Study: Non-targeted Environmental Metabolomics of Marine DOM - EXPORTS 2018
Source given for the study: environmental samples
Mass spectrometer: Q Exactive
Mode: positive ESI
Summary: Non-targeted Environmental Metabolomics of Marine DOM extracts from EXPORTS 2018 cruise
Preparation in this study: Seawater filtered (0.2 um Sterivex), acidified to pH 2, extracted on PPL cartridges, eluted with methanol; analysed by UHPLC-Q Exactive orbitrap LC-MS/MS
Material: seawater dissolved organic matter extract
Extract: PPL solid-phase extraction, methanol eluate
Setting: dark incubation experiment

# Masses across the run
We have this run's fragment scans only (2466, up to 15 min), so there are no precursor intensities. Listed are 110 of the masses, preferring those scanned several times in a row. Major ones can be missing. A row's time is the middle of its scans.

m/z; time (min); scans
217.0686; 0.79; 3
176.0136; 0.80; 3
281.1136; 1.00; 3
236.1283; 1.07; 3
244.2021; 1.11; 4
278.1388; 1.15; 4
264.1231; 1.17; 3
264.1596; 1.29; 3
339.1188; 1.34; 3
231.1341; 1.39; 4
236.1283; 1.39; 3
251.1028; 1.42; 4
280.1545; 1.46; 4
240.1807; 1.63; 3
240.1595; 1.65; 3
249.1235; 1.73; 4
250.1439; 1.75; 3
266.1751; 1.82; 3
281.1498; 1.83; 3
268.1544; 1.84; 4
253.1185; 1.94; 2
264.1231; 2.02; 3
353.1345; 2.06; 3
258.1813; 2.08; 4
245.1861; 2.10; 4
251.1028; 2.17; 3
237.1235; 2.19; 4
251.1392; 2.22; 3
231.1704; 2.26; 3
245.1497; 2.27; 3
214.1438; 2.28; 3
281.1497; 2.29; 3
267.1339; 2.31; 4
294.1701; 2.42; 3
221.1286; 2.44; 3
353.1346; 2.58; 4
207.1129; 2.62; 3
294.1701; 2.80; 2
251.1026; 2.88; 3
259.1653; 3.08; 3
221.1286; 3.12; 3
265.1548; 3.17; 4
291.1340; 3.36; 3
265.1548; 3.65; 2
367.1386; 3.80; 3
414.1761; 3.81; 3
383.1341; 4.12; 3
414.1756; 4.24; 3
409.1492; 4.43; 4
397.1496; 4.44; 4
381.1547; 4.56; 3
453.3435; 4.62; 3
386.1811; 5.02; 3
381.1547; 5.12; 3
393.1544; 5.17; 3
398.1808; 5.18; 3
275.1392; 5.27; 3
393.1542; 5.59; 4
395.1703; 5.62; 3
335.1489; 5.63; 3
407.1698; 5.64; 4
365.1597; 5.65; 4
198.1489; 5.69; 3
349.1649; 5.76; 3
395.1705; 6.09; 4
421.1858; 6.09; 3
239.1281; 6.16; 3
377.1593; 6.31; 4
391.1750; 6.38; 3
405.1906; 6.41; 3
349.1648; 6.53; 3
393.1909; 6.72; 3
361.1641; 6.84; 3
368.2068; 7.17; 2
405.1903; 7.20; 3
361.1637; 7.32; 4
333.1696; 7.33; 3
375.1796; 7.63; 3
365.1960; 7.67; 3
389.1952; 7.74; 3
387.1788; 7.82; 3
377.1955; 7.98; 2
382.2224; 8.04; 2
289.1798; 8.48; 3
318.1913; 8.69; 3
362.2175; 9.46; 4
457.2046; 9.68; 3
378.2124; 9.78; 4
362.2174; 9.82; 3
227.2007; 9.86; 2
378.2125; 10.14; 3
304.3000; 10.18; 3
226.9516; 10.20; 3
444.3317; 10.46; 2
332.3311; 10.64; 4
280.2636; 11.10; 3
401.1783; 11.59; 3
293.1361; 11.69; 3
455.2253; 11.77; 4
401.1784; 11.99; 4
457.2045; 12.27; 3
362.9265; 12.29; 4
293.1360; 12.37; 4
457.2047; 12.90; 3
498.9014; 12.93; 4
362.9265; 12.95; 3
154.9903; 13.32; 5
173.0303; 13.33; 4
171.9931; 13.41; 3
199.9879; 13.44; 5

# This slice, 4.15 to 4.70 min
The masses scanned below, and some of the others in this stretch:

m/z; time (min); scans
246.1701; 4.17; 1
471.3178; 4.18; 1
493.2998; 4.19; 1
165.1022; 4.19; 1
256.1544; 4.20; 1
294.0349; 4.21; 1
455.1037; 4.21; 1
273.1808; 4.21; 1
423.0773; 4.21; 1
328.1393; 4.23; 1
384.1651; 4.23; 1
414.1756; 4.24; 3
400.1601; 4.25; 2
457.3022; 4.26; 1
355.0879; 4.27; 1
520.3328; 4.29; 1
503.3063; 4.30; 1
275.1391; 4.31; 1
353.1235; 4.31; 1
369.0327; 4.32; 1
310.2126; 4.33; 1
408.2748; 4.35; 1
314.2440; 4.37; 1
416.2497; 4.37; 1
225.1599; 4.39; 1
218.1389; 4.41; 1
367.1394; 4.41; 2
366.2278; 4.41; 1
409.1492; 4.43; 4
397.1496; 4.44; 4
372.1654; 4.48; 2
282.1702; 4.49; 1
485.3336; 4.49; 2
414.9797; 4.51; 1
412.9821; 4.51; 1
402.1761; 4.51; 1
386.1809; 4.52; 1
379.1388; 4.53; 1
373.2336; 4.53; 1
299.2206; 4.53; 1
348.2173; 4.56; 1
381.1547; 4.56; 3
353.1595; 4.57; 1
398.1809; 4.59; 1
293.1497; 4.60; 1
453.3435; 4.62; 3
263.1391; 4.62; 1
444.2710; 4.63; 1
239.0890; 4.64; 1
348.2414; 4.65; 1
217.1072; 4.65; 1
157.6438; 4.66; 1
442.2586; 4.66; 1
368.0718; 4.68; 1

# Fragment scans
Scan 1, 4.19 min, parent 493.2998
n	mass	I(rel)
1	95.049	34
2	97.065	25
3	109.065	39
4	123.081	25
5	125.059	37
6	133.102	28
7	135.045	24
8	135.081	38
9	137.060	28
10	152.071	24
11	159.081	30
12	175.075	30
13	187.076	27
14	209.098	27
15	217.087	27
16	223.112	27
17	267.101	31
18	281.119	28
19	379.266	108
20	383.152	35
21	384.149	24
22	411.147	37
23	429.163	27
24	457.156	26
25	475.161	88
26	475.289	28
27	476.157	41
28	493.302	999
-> Ion C23H42N4NaO6+, likely [M+Na]+ of C23H42N4O6; structure open. This ion alone may not settle the call. Confidence 0.81.
Peaks:
- 95.049 C6H7O+
- 97.065 C6H9O+
- 109.065 C7H9O+
- 125.059 C7H9O2+
- 133.102 C10H13+
- 135.045 C8H7O2+
- 135.081 C9H11O+
- 137.060 C8H9O2+
- 152.071 C8H10NO2+
- 159.081 C11H11O+
- 175.075 C11H11O2+
- 187.076 C12H11O2+
- 223.112 C16H15O+
- 267.101 C17H15O3+
- 475.289 C23H40N4NaO5+
- 493.302 C23H42N4NaO6+ (precursor)

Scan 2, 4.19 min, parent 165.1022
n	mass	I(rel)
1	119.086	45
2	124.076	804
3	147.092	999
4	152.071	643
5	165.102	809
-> The ion is C9H13N2O+. Confidence 1.00. Class: Pyridines and derivatives.
Peaks:
- 124.076 C7H10NO+
- 147.092 C9H11N2+
- 165.102 C9H13N2O+ (precursor)

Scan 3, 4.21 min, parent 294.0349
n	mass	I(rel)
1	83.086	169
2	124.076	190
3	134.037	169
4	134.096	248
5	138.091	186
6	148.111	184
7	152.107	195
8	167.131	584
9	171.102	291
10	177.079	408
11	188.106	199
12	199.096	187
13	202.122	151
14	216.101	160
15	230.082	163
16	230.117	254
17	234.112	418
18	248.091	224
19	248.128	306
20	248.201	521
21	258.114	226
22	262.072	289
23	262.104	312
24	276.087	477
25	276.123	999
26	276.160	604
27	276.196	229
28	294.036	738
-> Low-mass fragments fit 83.086 C6H11+. No formula scored well. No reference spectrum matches.

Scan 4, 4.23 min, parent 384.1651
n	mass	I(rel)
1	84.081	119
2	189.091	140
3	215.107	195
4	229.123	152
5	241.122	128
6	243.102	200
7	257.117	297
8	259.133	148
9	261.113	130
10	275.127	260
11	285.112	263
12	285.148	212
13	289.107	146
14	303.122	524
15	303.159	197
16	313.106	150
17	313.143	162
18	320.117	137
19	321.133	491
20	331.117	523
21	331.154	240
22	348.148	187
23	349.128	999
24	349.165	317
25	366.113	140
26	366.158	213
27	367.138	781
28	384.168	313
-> The ion is C18H26NO8+. Confidence 1.00.
Peaks:
- 189.091 C12H13O2+
- 215.107 C14H15O2+
- 229.123 C15H17O2+
- 241.122 C16H17O2+
- 243.102 C15H15O3+
- 257.117 C16H17O3+
- 259.133 C16H19O3+
- 261.113 C15H17O4+
- 275.127 C16H19O4+
- 285.112 C17H17O4+
- 289.107 C16H17O5+
- 303.122 C17H19O5+
- 313.106 C18H17O5+
- 321.133 C17H21O6+
- 331.117 C18H19O6+
- 349.128 C18H21O7+
- 367.138 C18H23O8+
- 384.168 C18H26NO8+ (precursor)

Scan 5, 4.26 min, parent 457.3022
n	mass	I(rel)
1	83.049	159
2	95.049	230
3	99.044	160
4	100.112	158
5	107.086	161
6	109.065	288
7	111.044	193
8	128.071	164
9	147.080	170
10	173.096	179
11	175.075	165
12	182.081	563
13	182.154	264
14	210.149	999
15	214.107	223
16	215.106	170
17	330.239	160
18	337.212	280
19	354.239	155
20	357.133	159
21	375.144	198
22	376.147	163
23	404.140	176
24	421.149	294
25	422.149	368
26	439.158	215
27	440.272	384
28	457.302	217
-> Low-mass fragments fit 147.080 C10H11O+, 128.071 C6H10NO2+, 111.044 C6H7O2+, 109.065 C7H9O+, 107.086 C8H11+, 100.112 C6H14N+, 99.044 C5H7O2+, 95.049 C6H7O+, 83.049 C5H7O+. No formula scored well. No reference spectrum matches.

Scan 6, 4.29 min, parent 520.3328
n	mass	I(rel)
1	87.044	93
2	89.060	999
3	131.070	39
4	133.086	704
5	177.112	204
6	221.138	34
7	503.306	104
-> C22H46O12, seen as [M+NH4]+. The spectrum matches undecaethylene glycol, OCCOCCOCCOCCOCCOCCOCCOCCOCCOCCOCCO (MSI level 2).
Peaks:
- 87.044 C4H7O2+
- 89.060 C4H9O2+ from *CCOCCO
- 131.070 C6H11O3+
- 133.086 C6H13O3+ from *CCOCCOCCO
- 177.112 C8H17O4+ from *CCOCCOCCOCCO
- 221.138 C10H21O5+ from *CCOCCOCCOCCOCCO
- 503.306 C22H47O12+

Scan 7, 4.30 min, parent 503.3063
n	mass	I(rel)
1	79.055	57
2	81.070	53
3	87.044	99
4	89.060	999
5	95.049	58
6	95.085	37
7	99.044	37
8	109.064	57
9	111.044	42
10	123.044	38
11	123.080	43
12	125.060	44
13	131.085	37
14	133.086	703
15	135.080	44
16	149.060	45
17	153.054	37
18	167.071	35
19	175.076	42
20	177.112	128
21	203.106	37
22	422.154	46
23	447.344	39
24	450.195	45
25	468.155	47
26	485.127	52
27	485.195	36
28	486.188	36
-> Elutes with scan 6, and the two masses fit one molecule, C22H46O12, as [M+NH4]+ there and [M+H]+ here. [M+H]+ of C22H46O12, probably undecaethylene glycol, OCCOCCOCCOCCOCCOCCOCCOCCOCCOCCOCCO. Confidence 0.80.
Peaks:
- 79.055 C6H7+
- 81.070 C6H9+
- 87.044 C4H7O2+
- 89.060 C4H9O2+ from *CCOCCO
- 95.049 C6H7O+
- 109.064 C7H9O+
- 111.044 C6H7O2+
- 125.060 C7H9O2+
- 133.086 C6H13O3+ from *CCOCCOCCO
- 135.080 C9H11O+
- 149.060 C9H9O2+
- 175.076 C11H11O2+
- 177.112 C8H17O4+ from *CCOCCOCCOCCO
Possible structures for C22H46O12 [M+H]+ (probability):
- 0.80 undecaethylene glycol, OCCOCCOCCOCCOCCOCCOCCOCCOCCOCCOCCO
- 0.20 something else

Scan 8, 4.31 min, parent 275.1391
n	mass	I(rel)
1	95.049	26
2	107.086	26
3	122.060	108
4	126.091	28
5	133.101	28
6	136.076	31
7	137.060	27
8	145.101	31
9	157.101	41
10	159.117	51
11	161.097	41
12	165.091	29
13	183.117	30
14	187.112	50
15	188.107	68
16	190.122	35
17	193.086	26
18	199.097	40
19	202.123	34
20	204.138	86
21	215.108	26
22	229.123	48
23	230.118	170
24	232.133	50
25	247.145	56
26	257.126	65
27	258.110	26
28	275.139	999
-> The ion is C15H19N2O3+. Confidence 1.00.
Peaks:
- 95.049 C6H7O+
- 107.086 C8H11+
- 122.060 C7H8NO+
- 126.091 C7H12NO+
- 133.101 C10H13+
- 136.076 C8H10NO+
- 137.060 C8H9O2+
- 145.101 C11H13+
- 157.101 C12H13+
- 159.117 C12H15+
- 161.097 C11H13O+
- 165.091 C10H13O2+
- 183.117 C14H15+
- 187.112 C13H15O+
- 188.107 C12H14NO+
- 190.122 C12H16NO+
- 193.086 C11H13O3+
- 202.123 C13H16NO+
- 204.138 C13H18NO+
- 215.108 C14H15O2+
- 230.118 C14H16NO2+
- 232.133 C14H18NO2+
- 247.145 C14H19N2O2+
- 275.139 C15H19N2O3+ (precursor)

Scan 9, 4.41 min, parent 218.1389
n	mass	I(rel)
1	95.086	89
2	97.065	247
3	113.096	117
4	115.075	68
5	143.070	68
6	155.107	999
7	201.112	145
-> The ion is C10H20NO4+. Confidence 1.00.
Peaks:
- 95.086 C7H11+
- 97.065 C6H9O+
- 113.096 C7H13O+
- 115.075 C6H11O2+
- 143.070 C7H11O3+
- 155.107 C9H15O2+
- 201.112 C10H17O4+

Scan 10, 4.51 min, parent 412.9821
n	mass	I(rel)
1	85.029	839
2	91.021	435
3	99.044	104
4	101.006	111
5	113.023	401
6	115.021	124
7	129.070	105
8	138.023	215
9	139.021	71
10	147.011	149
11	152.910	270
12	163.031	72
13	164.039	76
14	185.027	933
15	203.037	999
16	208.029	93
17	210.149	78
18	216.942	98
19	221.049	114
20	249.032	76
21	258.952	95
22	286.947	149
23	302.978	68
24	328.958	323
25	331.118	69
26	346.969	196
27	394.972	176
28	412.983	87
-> Likely metal adduct ion. Confidence 0.55.

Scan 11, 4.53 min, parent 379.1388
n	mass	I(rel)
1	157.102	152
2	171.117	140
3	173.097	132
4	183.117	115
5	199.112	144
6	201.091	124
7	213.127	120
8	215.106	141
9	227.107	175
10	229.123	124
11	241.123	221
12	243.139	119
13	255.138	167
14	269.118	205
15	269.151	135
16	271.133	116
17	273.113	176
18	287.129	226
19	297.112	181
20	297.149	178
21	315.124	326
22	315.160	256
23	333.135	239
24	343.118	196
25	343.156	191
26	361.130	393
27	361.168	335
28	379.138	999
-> The ion is C19H23O8+. Confidence 0.98.
Peaks:
- 157.102 C12H13+
- 171.117 C13H15+
- 173.097 C12H13O+
- 183.117 C14H15+
- 199.112 C14H15O+
- 201.091 C13H13O2+
- 213.127 C15H17O+
- 215.106 C14H15O2+
- 227.107 C15H15O2+
- 229.123 C15H17O2+
- 241.123 C16H17O2+
- 243.139 C16H19O2+
- 255.138 C17H19O2+
- 269.118 C17H17O3+
- 271.133 C17H19O3+
- 273.113 C16H17O4+
- 287.129 C17H19O4+
- 297.112 C18H17O4+
- 315.124 C18H19O5+
- 343.118 C19H19O6+
- 379.138 C19H23O8+ (precursor)

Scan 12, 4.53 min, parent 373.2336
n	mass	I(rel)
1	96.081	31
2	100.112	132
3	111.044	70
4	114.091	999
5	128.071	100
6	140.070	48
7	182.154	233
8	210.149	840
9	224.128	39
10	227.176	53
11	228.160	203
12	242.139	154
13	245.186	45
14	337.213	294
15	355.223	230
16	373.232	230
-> [M+H]+ of C18H32N2O6; a weak lead is O=C(O)CCCCC(=O)NCCCCCCNC(=O)CCCCC(=O)O or something close to it. Confidence 0.51.
Peaks:
- 100.112 C6H14N+
- 111.044 C6H7O2+
- 114.091 C6H12NO+
- 128.071 C6H10NO2+
- 140.070 C7H10NO2+
- 182.154 C11H20NO+
- 210.149 C12H20NO2+
- 227.176 C12H23N2O2+
- 228.160 C12H22NO3+
- 242.139 C12H20NO4+
- 245.186 C12H25N2O3+
- 337.213 C18H29N2O4+
- 355.223 C18H31N2O5+
- 373.232 C18H33N2O6+ (precursor)
Possible structures for C18H32N2O6 [M+H]+ (probability):
- 0.25 O=C(O)CCCCC(=O)NCCCCCCNC(=O)CCCCC(=O)O
- 0.75 something else

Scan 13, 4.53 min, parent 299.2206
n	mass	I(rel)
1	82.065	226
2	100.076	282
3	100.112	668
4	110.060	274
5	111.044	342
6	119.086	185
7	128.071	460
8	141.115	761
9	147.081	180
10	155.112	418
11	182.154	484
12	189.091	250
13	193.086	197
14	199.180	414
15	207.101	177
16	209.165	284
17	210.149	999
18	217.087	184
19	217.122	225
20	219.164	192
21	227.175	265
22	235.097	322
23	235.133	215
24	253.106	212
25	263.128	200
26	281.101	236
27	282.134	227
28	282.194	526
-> Neutral losses: NH3 to 282.194. Low-mass fragments fit 111.044 C6H7O2+, 100.112 C6H14N+, 82.065 C5H8N+. No formula scored well. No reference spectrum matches.

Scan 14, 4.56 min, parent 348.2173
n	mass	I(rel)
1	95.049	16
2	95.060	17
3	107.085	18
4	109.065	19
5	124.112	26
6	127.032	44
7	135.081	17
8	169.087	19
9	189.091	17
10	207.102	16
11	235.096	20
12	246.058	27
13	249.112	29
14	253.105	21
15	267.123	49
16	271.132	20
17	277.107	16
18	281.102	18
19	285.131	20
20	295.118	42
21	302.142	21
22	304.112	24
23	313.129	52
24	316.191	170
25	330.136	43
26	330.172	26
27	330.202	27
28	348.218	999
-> Ion C20H30NO4+, likely [M+H]+ of C20H29NO4; structure open.

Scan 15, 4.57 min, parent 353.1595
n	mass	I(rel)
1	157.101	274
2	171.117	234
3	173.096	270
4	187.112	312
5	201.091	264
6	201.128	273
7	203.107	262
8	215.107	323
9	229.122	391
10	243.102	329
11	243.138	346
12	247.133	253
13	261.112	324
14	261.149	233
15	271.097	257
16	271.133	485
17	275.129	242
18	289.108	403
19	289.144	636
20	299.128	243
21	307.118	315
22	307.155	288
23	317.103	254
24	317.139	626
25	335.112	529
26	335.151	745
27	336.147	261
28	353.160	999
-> Tentative composition C18H25O7+. Confidence 0.87.
Peaks:
- 157.101 C12H13+
- 171.117 C13H15+
- 173.096 C12H13O+
- 187.112 C13H15O+
- 201.091 C13H13O2+
- 201.128 C14H17O+
- 203.107 C13H15O2+
- 215.107 C14H15O2+
- 229.122 C15H17O2+
- 243.102 C15H15O3+
- 243.138 C16H19O2+
- 247.133 C15H19O3+
- 261.112 C15H17O4+
- 261.149 C16H21O3+
- 271.097 C16H15O4+
- 271.133 C17H19O3+
- 275.129 C16H19O4+
- 289.108 C16H17O5+
- 289.144 C17H21O4+
- 299.128 C18H19O4+
- 307.118 C16H19O6+
- 317.139 C18H21O5+
- 353.160 C18H25O7+ (precursor)

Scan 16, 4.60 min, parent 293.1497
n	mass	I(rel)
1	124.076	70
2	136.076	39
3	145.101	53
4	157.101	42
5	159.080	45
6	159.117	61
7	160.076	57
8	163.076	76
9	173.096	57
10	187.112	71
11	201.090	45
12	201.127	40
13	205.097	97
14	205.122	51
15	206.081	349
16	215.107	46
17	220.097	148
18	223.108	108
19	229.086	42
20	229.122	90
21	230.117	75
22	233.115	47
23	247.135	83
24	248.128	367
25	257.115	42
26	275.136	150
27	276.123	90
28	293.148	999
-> The ion is C15H21N2O4+. A better scan would help confirm this. Confidence 0.96.
Peaks:
- 124.076 C7H10NO+
- 136.076 C8H10NO+
- 145.101 C11H13+
- 157.101 C12H13+
- 159.080 C11H11O+
- 159.117 C12H15+
- 160.076 C10H10NO+
- 163.076 C10H11O2+
- 173.096 C12H13O+
- 187.112 C13H15O+
- 201.090 C13H13O2+
- 201.127 C14H17O+
- 205.097 C11H13N2O2+
- 205.122 C13H17O2+
- 206.081 C11H12NO3+
- 215.107 C14H15O2+
- 220.097 C12H14NO3+
- 223.108 C11H15N2O3+
- 229.086 C14H13O3+
- 230.117 C14H16NO2+
- 248.128 C14H18NO3+
- 276.123 C15H18NO4+
- 293.148 C15H21N2O4+ (precursor)

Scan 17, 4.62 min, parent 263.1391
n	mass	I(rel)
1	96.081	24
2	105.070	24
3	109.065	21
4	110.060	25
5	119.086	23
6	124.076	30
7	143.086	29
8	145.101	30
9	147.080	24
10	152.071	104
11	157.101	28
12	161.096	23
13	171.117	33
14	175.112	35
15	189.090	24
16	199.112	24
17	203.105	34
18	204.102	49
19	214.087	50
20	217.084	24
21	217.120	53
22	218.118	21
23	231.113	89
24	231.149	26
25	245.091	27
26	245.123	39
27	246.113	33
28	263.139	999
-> Tentative composition C14H19N2O3+. The call may need more than this one scan. Confidence 0.71.
Peaks:
- 96.081 C6H10N+
- 105.070 C8H9+
- 109.065 C7H9O+
- 110.060 C6H8NO+
- 119.086 C9H11+
- 124.076 C7H10NO+
- 143.086 C11H11+
- 145.101 C11H13+
- 147.080 C10H11O+
- 152.071 C8H10NO2+
- 157.101 C12H13+
- 161.096 C11H13O+
- 171.117 C13H15+
- 175.112 C12H15O+
- 189.090 C12H13O2+
- 204.102 C12H14NO2+
- 214.087 C13H12NO2+
- 218.118 C13H16NO2+
- 231.113 C13H15N2O2+
- 246.113 C14H16NO3+
- 263.139 C14H19N2O3+ (precursor)

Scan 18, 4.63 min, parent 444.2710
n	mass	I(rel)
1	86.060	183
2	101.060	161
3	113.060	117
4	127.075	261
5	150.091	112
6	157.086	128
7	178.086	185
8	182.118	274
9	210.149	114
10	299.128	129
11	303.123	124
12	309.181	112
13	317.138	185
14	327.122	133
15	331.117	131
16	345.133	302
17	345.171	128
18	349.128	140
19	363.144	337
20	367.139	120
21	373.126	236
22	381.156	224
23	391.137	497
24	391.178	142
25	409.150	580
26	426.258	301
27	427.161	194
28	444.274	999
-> Low-mass fragments fit 157.086 C8H13O3+, 150.091 C9H12NO+, 127.075 C7H11O2+, 113.060 C6H9O2+, 101.060 C5H9O2+, 86.060 C4H8NO+. No formula scored well. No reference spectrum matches.

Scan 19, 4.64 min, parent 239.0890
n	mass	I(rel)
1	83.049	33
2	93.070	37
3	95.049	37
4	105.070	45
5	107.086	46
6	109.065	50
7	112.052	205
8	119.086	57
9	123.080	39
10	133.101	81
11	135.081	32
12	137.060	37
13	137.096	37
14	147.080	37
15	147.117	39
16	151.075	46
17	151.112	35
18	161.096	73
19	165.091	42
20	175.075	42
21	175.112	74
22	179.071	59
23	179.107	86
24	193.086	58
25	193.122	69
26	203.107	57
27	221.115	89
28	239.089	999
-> Tentative composition C10H16NaO5+. The call may need more than this one scan. Confidence 0.77.
Peaks:
- 83.049 C5H7O+
- 93.070 C7H9+
- 95.049 C6H7O+
- 105.070 C8H9+
- 107.086 C8H11+
- 109.065 C7H9O+
- 119.086 C9H11+
- 135.081 C9H11O+
- 137.060 C8H9O2+
- 137.096 C9H13O+
- 147.080 C10H11O+
- 151.075 C9H11O2+
- 165.091 C10H13O2+
- 179.071 C10H11O3+
- 239.089 C10H16NaO5+ (precursor)

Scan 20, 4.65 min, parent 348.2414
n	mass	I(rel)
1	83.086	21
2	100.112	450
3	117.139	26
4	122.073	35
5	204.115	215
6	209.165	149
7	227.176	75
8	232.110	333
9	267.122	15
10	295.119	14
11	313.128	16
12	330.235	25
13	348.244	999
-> Low-mass fragments fit 117.139 C6H17N2+, 100.112 C6H14N+. No formula scored well. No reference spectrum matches.

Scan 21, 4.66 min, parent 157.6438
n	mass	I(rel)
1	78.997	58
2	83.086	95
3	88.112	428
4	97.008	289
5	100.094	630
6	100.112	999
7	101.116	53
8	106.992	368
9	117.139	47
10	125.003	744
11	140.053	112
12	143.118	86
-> No formula scored well. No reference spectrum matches.

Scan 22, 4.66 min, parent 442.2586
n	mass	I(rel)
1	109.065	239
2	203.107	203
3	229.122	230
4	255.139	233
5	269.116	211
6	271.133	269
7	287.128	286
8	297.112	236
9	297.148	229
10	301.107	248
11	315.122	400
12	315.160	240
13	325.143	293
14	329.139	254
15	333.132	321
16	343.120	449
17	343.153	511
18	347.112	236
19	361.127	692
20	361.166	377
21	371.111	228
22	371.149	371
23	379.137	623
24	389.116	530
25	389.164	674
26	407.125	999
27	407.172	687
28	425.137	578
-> Low-mass fragments fit 109.065 C7H9O+. No formula scored well. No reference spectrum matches.

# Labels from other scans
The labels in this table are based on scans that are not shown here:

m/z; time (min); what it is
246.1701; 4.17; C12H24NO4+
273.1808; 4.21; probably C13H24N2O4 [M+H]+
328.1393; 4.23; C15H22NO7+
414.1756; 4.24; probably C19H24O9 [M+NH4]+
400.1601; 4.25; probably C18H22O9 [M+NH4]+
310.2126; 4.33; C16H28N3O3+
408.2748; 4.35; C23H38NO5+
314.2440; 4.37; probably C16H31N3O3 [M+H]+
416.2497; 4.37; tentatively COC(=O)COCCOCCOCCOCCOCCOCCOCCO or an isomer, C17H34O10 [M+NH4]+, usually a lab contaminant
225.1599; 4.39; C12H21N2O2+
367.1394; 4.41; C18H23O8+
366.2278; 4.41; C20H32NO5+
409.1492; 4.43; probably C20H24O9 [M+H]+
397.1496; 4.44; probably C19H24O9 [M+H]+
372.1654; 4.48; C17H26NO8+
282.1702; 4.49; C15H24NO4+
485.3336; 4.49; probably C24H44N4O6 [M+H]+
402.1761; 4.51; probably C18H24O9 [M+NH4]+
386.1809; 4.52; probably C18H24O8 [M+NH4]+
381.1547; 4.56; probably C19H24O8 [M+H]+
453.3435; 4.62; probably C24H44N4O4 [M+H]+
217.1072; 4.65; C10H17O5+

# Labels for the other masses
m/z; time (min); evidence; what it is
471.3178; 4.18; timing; probably [M+H]+ of the molecule that gives 493.2998 (C23H42N4O6)
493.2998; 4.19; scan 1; probably C23H42N4O6 [M+Na]+
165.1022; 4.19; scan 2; C9H13N2O+
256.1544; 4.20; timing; probably [M+H-NH3]+ of the molecule that gives 273.1808 (C13H24N2O4)
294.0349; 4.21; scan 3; unknown
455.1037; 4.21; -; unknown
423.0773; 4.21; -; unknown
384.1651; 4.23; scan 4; C18H26NO8+
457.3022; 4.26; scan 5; unknown
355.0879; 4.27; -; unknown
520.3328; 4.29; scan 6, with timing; probably [M+NH4]+ of the molecule that gives 503.3063 (likely undecaethylene glycol), usually a lab contaminant
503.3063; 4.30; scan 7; likely undecaethylene glycol, C22H46O12 [M+H]+, usually a lab contaminant
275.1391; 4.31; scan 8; C15H19N2O3+
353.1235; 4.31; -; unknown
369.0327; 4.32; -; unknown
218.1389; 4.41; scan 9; C10H20NO4+
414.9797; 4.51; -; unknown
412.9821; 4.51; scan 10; probably a metal adduct ion
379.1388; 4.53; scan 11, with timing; probably [M+H-H2O]+ of the molecule that gives 397.1496 (C19H24O9)
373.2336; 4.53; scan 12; tentatively O=C(O)CCCCC(=O)NCCCCCCNC(=O)CCCCC(=O)O or an isomer, C18H32N2O6 [M+H]+, usually a lab contaminant
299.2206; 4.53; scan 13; unknown
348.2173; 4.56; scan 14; probably C20H29NO4 [M+H]+
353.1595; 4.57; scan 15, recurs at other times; tentatively C18H25O7+ (perhaps background, or a peak's tail)
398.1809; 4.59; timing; probably [M+NH4]+ of the molecule that gives 381.1547 (C19H24O8)
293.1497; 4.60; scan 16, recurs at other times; probably C15H21N2O4+ (perhaps background, or a peak's tail)
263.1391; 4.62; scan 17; tentatively C14H19N2O3+
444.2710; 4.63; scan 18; unknown
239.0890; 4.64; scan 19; tentatively C10H16NaO5+
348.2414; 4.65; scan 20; unknown
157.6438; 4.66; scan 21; unknown
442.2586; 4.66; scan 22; unknown
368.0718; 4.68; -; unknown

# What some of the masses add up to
- At 4.19 min, 2 masses probably come from one molecule, C23H42N4O6: 493.2998 [M+Na]+ and 471.3178 [M+H]+.
- At 4.21 min, 2 masses probably come from one molecule, C13H24N2O4: 273.1808 [M+H]+ and 256.1544 [M+H-NH3]+.
- At 4.30 min, 2 masses probably come from one molecule, likely undecaethylene glycol (C22H46O12), usually a lab contaminant: 503.3063 [M+H]+ and 520.3328 [M+NH4]+.
- At 4.44 min, 2 masses probably come from one molecule, C19H24O9: 397.1496 [M+H]+ and 379.1388 [M+H-H2O]+.
- At 4.56 min, 2 masses probably come from one molecule, C19H24O8: 381.1547 [M+H]+ and 398.1809 [M+NH4]+.